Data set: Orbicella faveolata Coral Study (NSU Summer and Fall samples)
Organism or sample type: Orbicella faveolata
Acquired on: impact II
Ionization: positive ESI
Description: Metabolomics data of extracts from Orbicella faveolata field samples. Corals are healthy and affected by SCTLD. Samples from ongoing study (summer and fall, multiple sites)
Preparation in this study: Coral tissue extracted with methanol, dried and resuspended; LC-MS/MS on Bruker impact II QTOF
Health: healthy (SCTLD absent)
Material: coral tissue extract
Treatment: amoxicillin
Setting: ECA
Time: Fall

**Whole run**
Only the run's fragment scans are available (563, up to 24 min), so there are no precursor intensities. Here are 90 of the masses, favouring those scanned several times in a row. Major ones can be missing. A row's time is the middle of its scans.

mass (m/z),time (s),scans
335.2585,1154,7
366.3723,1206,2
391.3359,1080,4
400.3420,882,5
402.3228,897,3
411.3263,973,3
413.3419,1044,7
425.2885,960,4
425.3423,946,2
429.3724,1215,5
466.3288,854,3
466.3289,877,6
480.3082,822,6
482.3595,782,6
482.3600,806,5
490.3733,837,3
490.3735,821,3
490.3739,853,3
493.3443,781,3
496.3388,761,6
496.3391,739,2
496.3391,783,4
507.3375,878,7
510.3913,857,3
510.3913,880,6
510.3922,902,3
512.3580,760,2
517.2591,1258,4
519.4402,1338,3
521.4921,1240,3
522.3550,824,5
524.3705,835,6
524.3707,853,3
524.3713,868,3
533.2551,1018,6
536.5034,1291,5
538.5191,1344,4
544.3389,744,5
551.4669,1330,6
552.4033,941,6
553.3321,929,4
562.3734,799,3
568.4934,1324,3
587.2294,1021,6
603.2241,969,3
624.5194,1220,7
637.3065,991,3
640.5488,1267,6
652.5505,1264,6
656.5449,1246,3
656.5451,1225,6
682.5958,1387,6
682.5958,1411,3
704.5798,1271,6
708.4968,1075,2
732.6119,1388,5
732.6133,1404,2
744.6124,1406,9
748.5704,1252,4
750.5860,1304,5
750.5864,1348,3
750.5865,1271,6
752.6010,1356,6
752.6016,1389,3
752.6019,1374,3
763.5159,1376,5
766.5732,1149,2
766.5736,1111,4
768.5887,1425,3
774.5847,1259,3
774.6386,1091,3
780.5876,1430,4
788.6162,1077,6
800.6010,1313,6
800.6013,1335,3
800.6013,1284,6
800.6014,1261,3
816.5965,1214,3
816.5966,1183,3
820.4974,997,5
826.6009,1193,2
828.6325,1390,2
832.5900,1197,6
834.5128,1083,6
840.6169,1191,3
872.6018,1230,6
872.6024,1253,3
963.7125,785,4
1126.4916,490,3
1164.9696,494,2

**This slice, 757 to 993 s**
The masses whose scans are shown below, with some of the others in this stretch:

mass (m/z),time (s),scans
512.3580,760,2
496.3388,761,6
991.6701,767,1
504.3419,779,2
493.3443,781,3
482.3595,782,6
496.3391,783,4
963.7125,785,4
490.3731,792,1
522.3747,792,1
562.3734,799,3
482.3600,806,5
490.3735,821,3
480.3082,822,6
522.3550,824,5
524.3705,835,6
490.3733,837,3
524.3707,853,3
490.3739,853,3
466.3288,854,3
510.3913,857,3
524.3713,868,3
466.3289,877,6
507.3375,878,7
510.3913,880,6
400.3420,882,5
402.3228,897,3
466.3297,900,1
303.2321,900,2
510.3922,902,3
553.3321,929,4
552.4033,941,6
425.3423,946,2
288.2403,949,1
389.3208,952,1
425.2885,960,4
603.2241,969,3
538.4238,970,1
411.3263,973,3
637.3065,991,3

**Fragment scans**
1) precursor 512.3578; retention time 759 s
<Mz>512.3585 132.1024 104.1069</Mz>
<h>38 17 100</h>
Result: [M+H]+ of C28H49NO7; a weak lead is LDGCC 18:3, CCC=CCC=CCC=CCCCCCCCC(=O)OCC(O)COC(OCC[N+](C)(C)C)C(=O)[O-] or something close to it. This scan alone may not settle the call. Confidence 0.68.
Possible structures for C28H49NO7 [M+H]+ (probability):
LDGCC 18:3, CCC=CCC=CCC=CCCCCCCCC(=O)OCC(O)COC(OCC[N+](C)(C)C)C(=O)[O-]: 0.25
something else: 0.75

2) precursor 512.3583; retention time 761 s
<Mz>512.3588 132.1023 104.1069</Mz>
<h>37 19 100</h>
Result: [M+H]+ of C28H49NO7; a weak lead is LDGCC 18:3, CCC=CCC=CCC=CCCCCCCCC(=O)OCC(O)COC(OCC[N+](C)(C)C)C(=O)[O-] or something close to it. This scan alone may not settle the call. Confidence 0.69.
Possible structures for C28H49NO7 [M+H]+ (probability):
LDGCC 18:3, CCC=CCC=CCC=CCCCCCCCC(=O)OCC(O)COC(OCC[N+](C)(C)C)C(=O)[O-]: 0.25
something else: 0.75

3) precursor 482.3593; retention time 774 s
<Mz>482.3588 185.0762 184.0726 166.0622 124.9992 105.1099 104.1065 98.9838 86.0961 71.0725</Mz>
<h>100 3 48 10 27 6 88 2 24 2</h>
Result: C24H52NO6P, seen as [M+H]+: LPC O-16:0.

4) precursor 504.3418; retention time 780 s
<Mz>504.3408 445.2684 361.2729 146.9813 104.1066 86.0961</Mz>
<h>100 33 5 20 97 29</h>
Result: Comes out with scan 3, and the two masses fit one molecule, C24H52NO6P, as [M+H]+ there and [M+Na]+ here. Losses from the precursor: C3H9N to 445.2684. A weak lead: LPC O-16:0, C24H52NO6P, [M+Na]+. Confidence 0.59.

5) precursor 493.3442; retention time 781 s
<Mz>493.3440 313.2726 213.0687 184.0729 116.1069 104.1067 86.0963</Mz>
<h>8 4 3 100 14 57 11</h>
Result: By mass alone: 104.1067 C5H14NO+, 86.0963 C5H12N+. Possible markers: 104.1067 (choline).

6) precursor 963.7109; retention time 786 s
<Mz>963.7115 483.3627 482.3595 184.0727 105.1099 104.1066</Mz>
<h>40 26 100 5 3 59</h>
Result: Comes out with scan 3, and the two masses fit one molecule, C24H52NO6P, as [M+H]+ there and [2M+H]+ here. So this ion is probably C48H105N2O12P2+.

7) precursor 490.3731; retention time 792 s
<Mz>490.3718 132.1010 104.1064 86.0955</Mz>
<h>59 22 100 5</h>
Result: [M+H]+ of C26H51NO7; probably LDGCC 16:0, CCCCCCCCCCCCCCCC(=O)OCC(O)COC(OCC[N+](C)(C)C)C(=O)[O-] or a near isomer. Confidence 0.84.

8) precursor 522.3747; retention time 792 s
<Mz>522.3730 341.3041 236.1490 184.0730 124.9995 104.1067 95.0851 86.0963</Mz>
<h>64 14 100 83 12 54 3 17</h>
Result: By mass alone: 104.1067 C5H14NO+, 86.0963 C5H12N+. Possible markers: 104.1067 (choline).

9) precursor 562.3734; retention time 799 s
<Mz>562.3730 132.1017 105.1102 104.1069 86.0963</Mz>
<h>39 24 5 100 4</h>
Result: [M+H]+ of C32H51NO7; a weak lead is LDGCC 22:6, CCC=CCC=CCC=CCC=CCC=CCC=CCCC(=O)OCC(O)COC(OCC[N+](C)(C)C)C(=O)[O-] or something close to it. Confidence 0.67. Likely class: Glycerolipids.

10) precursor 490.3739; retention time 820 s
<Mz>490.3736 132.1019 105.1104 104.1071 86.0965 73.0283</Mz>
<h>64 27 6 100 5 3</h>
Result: [M+H]+ of C26H51NO7; probably LDGCC 16:0, CCCCCCCCCCCCCCCC(=O)OCC(O)COC(OCC[N+](C)(C)C)C(=O)[O-] or a near isomer. Confidence 0.84.

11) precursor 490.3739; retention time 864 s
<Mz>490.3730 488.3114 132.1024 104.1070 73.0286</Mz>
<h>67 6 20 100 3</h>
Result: [M+H]+ of C26H51NO7; probably LDGCC 16:0, CCCCCCCCCCCCCCCC(=O)OCC(O)COC(OCC[N+](C)(C)C)C(=O)[O-] or a near isomer. Confidence 0.84.

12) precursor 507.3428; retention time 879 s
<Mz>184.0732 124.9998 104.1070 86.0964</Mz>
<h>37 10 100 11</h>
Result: By mass alone: 104.1070 C5H14NO+, 86.0964 C5H12N+. Possible markers: 104.1070 (choline).

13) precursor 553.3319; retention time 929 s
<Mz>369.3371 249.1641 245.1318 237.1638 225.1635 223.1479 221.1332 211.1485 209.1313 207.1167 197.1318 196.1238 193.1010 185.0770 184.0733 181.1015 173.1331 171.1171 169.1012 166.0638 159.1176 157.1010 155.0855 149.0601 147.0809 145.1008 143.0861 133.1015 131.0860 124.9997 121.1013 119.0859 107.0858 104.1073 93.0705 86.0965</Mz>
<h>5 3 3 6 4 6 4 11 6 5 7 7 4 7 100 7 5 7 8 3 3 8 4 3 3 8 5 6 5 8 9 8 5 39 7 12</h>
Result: By mass alone: 157.1010 C12H13+, 121.1013 C9H13+, 119.0859 C9H11+, 104.1073 C5H14NO+, 86.0965 C5H12N+. Possible markers: 104.1073 (choline).

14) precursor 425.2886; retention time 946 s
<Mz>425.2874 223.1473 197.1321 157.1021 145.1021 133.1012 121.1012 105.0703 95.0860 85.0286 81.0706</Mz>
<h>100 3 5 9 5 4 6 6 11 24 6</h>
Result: Tentative composition C24H41O6+. This spectrum alone may not be enough to confirm it. Confidence 0.55.

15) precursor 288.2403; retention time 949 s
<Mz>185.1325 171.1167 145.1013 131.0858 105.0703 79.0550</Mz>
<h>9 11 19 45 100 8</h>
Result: By mass alone: 79.0550 C6H7+.

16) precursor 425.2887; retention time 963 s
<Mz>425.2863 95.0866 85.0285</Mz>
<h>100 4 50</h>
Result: Tentative composition C22H42NaO6+. This ion alone may not settle the call. Confidence 0.71.

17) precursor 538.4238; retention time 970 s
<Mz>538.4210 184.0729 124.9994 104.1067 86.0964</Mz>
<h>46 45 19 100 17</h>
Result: Likely formula C28H60NO6P ([M+H]+, ion C28H61NO6P+). Confidence 0.88.

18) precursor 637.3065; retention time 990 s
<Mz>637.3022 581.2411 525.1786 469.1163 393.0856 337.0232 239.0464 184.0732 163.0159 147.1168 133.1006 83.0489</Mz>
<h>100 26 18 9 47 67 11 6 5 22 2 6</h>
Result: Losses from the precursor: C4H8 to 581.2411. Tentatively CC(C)(C)c1ccc(OP2(=O)OCC3(CO2)COP(=O)(Oc2ccc(C(C)(C)C)cc2C(C)(C)C)OC3)c(C(C)(C)C)c1 (C33H50O8P2, [M+H]+). Confidence 0.64.
Possible structures for C33H50O8P2 [M+H]+ (probability):
CC(C)(C)c1ccc(OP2(=O)OCC3(CO2)COP(=O)(Oc2ccc(C(C)(C)C)cc2C(C)(C)C)OC3)c(C(C)(C)C)c1: 0.64
something else: 0.36

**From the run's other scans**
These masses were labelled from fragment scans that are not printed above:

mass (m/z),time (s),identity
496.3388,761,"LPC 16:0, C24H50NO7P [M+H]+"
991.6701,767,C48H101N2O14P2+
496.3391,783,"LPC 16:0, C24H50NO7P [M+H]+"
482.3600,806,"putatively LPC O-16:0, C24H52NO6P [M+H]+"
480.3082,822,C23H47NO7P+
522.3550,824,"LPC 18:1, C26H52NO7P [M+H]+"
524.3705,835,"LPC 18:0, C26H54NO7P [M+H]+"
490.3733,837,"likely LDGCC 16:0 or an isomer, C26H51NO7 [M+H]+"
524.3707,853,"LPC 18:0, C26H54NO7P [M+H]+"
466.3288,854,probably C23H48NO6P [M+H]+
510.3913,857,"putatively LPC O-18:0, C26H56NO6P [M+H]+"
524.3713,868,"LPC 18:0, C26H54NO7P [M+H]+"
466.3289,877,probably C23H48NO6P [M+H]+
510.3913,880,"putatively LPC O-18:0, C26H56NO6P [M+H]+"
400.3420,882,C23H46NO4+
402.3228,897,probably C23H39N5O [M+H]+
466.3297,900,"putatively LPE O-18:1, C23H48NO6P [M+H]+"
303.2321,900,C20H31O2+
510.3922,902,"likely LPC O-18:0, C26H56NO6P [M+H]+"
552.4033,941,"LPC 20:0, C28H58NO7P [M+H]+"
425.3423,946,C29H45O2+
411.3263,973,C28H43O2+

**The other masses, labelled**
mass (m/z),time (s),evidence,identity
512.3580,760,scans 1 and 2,"tentatively LDGCC 18:3 or an isomer, C28H49NO7 [M+H]+"
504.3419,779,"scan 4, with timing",probably [M+Na]+ of the molecule that gives 482.3595 (putatively LPC O-16:0)
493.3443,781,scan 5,unlabelled
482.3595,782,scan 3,"putatively LPC O-16:0, C24H52NO6P [M+H]+"
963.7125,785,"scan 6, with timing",probably [2M+H]+ of the molecule that gives 482.3595 (putatively LPC O-16:0)
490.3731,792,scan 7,"likely LDGCC 16:0 or an isomer, C26H51NO7 [M+H]+"
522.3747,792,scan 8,unlabelled
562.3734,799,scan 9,"tentatively LDGCC 22:6 or an isomer, C32H51NO7 [M+H]+"
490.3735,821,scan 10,"likely LDGCC 16:0 or an isomer, C26H51NO7 [M+H]+"
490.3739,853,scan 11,"likely LDGCC 16:0 or an isomer, C26H51NO7 [M+H]+"
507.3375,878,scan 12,unlabelled
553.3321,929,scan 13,unlabelled
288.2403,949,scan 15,unlabelled
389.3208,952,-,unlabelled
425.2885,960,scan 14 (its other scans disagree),tentatively C24H41O6+
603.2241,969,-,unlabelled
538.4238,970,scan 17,probably C28H60NO6P [M+H]+
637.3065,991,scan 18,"tentatively CC(C)(C)c1ccc(OP2(=O)OCC3(CO2)COP(=O)(Oc2ccc(C(C)(C)C)cc2C(C)(C)C)OC3)c(C(C)(C)C)c1, C33H50O8P2 [M+H]+, usually a lab contaminant"

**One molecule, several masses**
- At 782 s, 3 masses probably come from one molecule, putatively LPC O-16:0 (C24H52NO6P): 482.3595 [M+H]+, 504.3419 [M+Na]+ and 963.7125 [2M+H]+.